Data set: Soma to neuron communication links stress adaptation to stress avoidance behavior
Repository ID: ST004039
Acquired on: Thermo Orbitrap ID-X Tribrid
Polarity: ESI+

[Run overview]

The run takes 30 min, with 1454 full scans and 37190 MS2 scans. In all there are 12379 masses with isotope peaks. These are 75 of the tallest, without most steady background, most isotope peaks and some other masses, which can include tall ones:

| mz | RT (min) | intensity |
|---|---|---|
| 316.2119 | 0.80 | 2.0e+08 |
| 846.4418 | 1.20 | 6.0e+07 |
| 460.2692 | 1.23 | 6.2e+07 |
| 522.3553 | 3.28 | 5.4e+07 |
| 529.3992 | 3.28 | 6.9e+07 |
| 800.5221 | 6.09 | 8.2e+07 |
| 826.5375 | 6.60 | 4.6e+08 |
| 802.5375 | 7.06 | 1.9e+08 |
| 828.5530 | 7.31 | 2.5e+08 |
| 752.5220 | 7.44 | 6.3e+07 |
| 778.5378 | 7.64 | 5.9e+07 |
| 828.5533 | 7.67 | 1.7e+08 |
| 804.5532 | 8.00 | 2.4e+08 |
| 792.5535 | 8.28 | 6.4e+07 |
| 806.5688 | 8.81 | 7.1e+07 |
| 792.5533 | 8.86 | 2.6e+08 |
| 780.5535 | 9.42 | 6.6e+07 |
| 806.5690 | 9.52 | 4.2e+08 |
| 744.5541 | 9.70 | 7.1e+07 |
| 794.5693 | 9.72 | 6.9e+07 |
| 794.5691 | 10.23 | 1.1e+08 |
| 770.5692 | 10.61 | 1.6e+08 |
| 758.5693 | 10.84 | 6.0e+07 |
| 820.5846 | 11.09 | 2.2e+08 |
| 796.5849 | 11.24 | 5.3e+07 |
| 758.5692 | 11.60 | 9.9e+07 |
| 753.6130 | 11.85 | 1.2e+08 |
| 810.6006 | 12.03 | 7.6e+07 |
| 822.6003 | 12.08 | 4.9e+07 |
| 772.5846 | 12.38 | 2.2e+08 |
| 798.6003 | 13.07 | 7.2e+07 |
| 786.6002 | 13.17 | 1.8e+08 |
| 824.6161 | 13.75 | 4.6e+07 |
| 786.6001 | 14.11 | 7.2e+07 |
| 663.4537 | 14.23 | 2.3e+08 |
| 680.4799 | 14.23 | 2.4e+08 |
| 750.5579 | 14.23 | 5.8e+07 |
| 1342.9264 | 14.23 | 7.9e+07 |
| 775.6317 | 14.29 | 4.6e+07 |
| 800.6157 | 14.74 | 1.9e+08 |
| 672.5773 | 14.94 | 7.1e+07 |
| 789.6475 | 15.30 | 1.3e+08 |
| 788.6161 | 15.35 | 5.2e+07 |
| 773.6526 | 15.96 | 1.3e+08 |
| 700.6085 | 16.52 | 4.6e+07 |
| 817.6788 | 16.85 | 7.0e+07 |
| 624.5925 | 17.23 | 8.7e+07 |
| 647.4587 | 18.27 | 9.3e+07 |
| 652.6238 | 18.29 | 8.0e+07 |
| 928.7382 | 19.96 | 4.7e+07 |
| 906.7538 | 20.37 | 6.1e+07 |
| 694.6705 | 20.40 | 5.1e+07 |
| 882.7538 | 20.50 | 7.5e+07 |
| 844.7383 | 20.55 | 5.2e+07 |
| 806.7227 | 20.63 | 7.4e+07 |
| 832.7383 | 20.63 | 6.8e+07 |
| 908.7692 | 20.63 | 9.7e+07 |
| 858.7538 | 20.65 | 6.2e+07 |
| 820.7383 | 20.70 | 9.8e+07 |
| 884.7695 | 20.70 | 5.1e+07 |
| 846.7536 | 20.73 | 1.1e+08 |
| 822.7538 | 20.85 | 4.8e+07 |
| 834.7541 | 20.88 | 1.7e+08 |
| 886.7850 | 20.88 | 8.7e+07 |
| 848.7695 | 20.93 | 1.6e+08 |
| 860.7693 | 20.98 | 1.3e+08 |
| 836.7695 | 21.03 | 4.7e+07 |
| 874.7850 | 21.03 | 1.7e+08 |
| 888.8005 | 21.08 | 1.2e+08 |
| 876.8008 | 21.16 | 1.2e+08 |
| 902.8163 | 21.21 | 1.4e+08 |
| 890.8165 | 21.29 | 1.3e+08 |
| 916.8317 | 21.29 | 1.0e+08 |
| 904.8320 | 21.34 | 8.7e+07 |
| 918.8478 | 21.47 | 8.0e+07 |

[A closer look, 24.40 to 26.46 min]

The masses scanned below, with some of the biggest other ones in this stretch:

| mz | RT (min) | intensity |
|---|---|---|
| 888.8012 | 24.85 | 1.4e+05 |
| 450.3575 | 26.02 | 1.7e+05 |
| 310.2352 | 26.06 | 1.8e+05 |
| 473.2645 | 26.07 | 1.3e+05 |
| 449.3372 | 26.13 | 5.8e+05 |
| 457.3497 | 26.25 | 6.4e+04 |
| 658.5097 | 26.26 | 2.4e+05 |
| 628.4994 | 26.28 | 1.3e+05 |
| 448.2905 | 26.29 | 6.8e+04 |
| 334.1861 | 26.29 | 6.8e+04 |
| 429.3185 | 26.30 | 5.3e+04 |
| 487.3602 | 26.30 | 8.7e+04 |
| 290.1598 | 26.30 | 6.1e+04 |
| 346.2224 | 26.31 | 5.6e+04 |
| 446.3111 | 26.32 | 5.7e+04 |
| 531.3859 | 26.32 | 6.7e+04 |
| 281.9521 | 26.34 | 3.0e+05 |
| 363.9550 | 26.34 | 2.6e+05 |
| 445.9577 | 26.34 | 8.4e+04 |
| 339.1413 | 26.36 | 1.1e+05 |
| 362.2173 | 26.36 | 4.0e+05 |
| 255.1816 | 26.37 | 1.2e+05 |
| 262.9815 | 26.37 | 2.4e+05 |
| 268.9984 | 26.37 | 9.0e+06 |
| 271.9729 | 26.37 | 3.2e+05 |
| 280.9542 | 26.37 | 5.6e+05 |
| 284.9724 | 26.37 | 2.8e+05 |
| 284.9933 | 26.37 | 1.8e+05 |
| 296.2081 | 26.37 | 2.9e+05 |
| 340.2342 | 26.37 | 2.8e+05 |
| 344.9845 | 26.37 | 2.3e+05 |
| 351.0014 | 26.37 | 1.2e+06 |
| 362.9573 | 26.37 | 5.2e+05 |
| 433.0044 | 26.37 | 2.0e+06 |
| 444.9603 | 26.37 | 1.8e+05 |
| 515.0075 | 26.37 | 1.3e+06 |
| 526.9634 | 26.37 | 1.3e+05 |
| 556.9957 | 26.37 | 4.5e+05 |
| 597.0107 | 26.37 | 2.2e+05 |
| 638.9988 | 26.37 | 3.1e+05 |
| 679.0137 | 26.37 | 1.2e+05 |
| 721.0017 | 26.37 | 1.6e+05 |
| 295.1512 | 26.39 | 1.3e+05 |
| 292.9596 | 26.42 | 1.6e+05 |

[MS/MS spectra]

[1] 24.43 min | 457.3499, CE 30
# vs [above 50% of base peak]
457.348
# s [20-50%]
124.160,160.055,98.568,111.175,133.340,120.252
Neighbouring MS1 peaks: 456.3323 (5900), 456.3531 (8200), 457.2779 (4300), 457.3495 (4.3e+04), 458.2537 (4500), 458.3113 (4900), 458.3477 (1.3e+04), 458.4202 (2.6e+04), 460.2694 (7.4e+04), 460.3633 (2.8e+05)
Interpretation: Ion formula C24H50NaO6+; adduct and structure open. Another ion of the same compound would help confirm this. Some main peaks are unassigned, so the spectrum may be mixed.

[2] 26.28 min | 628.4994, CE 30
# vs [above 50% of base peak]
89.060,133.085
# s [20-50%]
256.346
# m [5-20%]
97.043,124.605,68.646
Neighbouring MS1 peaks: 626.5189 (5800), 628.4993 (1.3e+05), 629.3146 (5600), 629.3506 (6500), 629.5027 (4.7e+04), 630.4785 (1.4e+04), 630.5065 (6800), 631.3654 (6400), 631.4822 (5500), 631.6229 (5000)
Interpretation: Likely formula C32H66O10 ([M+NH4]+, ion C32H70NO10+).
Candidates for C32H66O10 [M+NH4]+, with the chance of each: CCCCCCCCCCCCCCOCCOCCOCCOCCOCCOCCOCCOCCOCCO: 26%; CCCCCCCCOCCOCCOCCOCCOCCOCCOCCOCCOCCOCCCCCC: 7%; CCCCCCCOCCOCCOCCOCCOCCOCCOCCOCCOCCOCCCCCCC: 6%; none of these: 61%
Peaks: m/z 133.085 C6H13O3+; m/z 89.060 C4H9O2+

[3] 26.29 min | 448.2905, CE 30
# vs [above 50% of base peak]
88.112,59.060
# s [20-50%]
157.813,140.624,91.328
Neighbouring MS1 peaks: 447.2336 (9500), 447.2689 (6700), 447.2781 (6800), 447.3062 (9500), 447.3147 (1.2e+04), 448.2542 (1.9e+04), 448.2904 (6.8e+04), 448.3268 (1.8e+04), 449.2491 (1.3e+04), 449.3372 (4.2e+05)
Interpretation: Ion formula C22H42NO8+; adduct and structure open. This scan alone may not settle the call. Some main peaks are unassigned, so the spectrum may be mixed.

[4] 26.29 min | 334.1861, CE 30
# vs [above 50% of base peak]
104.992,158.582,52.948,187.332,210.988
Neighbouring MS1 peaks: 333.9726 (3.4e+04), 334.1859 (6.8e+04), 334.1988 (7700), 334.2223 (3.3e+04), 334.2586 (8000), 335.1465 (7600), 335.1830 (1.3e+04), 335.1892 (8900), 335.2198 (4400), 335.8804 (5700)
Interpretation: Ion formula C15H28NO7+; adduct and structure open. This scan alone may not settle the call. Some main peaks are unassigned, so the spectrum may be mixed. The spectrum may be mixed.

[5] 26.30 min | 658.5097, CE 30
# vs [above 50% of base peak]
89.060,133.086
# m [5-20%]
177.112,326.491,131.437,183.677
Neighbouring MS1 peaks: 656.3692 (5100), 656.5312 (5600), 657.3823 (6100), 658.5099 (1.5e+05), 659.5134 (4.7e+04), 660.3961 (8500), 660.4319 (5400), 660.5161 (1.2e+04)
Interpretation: Likely formula C33H68O11 ([M+NH4]+, ion C33H72NO11+). Likely class: Organooxygen compounds.
Candidates for C33H68O11 [M+NH4]+, with the chance of each: C13-Alcohol-10-ethoxylate, CCCCCCCCCCCCCOCCOCCOCCOCCOCCOCCOCCOCCOCCOCCO: 22%; none of these: 78%
Peaks: m/z 177.112 C8H17O4+; m/z 133.086 C6H13O3+; m/z 89.060 C4H9O2+

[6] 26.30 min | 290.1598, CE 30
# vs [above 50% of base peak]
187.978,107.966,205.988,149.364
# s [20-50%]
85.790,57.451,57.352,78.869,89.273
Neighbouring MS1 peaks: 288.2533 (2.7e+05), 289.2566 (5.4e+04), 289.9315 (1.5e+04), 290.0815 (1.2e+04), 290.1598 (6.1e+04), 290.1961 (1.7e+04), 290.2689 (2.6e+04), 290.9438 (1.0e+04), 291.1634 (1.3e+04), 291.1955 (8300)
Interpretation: Ion formula probably C13H24NO6+. This scan alone may not settle the call. Some main peaks are unassigned, so the spectrum may be mixed. The spectrum may be mixed.

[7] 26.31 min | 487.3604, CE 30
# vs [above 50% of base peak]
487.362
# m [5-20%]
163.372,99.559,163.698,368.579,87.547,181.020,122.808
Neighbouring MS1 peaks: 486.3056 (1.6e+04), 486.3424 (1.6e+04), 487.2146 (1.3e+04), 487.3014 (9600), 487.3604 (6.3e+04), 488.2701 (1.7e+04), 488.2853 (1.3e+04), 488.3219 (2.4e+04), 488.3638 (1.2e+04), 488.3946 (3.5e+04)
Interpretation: Ion formula C25H52NaO7+; adduct and structure open. Another ion of the same compound would help confirm this.

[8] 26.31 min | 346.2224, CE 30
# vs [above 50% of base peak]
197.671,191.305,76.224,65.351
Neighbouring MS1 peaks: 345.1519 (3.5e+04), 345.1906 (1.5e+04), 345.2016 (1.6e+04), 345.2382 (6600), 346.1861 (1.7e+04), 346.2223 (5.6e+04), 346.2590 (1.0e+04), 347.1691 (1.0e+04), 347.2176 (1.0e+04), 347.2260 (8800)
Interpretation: Ion formula probably C17H32NO6+. Another ion of the same compound would help confirm this. Some main peaks are unassigned, so the spectrum may be mixed.

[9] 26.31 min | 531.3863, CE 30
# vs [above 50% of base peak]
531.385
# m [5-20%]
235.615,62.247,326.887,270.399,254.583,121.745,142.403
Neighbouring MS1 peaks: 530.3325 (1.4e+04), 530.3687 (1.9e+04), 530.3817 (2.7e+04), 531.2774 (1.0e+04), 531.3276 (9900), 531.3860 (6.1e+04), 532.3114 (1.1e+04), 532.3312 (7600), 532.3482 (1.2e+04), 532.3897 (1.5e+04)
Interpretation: Ion formula C27H56NaO8+; adduct and structure open. Another ion of the same compound would help confirm this.

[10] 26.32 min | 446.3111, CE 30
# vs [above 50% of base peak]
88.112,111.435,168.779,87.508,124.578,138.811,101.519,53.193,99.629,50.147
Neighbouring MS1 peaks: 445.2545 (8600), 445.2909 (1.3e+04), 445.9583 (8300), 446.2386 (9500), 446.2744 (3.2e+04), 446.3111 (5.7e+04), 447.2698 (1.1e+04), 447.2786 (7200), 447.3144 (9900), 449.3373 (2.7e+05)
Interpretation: Ion formula probably C23H44NO7+. Possibly formed in the source. Some main peaks are unassigned, so the spectrum may be mixed. The spectrum may be mixed.

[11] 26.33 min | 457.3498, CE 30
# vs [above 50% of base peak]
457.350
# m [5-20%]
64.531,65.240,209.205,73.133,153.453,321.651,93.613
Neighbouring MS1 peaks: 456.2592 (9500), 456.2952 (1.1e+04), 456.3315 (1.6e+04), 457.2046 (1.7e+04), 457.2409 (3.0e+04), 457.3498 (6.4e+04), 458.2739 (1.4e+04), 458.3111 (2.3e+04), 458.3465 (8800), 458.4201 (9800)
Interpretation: Ion formula probably C24H50NaO6+. Another ion of the same compound would help confirm this. The spectrum may be mixed.

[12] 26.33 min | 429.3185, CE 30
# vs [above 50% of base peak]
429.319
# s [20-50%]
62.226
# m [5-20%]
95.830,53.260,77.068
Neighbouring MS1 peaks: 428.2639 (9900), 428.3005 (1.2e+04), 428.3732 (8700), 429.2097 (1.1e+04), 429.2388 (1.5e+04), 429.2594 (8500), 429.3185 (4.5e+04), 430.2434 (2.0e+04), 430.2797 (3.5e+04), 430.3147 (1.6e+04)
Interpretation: Ion formula probably C22H46NaO6+. Another ion of the same compound would help confirm this. The spectrum may be mixed.

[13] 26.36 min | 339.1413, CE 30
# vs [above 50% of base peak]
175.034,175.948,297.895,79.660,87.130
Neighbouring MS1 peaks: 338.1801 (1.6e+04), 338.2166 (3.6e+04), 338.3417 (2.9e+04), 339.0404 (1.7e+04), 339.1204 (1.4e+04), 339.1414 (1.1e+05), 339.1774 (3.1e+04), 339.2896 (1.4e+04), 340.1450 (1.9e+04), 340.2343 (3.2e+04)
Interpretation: Ion formula C15H24NaO7+; adduct and structure open. Another ion of the same compound would help confirm this. Some main peaks are unassigned, so the spectrum may be mixed. The spectrum may be mixed.

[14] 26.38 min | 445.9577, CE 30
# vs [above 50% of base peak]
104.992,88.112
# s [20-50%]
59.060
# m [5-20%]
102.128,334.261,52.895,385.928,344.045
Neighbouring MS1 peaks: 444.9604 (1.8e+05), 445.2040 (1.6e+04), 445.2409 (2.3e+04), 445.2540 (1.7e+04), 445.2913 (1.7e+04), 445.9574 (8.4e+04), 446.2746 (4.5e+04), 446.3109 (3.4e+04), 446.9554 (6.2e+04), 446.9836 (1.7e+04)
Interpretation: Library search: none. Formula: undetermined. Low-mass fragments fit 102.128 C6H16N+, 88.112 C5H14N+, 59.060 C2H7N2+. The spectrum may be mixed.

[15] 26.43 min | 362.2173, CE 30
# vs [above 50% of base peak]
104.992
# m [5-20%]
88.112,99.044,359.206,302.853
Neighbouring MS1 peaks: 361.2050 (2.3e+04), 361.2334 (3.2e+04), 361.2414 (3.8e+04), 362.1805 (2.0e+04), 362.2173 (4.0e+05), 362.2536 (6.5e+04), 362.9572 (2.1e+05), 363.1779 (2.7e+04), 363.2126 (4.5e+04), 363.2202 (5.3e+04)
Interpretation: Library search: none. Formula: undetermined. Low-mass fragments fit 99.044 C5H7O2+, 88.112 C5H14N+.

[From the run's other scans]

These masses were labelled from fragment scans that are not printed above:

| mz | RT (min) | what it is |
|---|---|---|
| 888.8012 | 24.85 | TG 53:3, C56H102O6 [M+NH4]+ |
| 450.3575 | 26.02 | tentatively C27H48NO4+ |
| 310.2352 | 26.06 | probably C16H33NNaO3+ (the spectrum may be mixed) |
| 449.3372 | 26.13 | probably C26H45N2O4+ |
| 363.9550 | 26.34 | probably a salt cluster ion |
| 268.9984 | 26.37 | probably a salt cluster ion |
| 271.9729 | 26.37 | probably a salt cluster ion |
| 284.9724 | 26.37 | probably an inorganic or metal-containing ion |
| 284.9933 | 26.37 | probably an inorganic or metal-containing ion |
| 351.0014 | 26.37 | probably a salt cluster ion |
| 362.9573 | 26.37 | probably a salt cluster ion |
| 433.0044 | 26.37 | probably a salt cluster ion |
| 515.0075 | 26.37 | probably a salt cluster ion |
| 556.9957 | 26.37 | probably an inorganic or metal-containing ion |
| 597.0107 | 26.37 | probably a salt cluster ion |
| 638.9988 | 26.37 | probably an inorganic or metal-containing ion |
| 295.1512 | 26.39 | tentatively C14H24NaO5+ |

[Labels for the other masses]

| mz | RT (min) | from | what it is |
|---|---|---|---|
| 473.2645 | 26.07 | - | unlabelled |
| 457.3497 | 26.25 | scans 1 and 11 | probably C24H50NaO6+ (the spectrum may be mixed) |
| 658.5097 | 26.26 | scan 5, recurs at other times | probably C33H68O11 [M+NH4]+ (perhaps background, or a peak's tail) |
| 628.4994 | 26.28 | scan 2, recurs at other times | probably C32H66O10 [M+NH4]+ (perhaps background, or a peak's tail) |
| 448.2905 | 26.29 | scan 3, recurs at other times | probably C22H42NO8+ (the spectrum may be mixed) (perhaps background, or a peak's tail) |
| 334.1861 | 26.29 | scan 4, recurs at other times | probably C15H28NO7+ (the spectrum may be mixed) (perhaps background, or a peak's tail) |
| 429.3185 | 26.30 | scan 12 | tentatively C22H46NaO6+ (the spectrum may be mixed) |
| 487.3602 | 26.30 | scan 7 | probably C25H52NaO7+ |
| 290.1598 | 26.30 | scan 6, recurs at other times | tentatively C13H24NO6+ (the spectrum may be mixed) (perhaps background, or a peak's tail) |
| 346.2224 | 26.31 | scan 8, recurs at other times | tentatively C17H32NO6+ (the spectrum may be mixed) (perhaps background, or a peak's tail) |
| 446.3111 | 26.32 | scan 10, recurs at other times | tentatively C23H44NO7+ (the spectrum may be mixed) (perhaps background, or a peak's tail) |
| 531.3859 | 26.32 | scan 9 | probably C27H56NaO8+ |
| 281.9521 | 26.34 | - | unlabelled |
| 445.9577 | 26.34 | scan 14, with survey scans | probably an isotope peak of 444.9603 |
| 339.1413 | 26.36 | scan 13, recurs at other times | probably C15H24NaO7+ (the spectrum may be mixed) (perhaps background, or a peak's tail) |
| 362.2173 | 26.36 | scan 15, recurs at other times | unlabelled (perhaps background, or a peak's tail) |
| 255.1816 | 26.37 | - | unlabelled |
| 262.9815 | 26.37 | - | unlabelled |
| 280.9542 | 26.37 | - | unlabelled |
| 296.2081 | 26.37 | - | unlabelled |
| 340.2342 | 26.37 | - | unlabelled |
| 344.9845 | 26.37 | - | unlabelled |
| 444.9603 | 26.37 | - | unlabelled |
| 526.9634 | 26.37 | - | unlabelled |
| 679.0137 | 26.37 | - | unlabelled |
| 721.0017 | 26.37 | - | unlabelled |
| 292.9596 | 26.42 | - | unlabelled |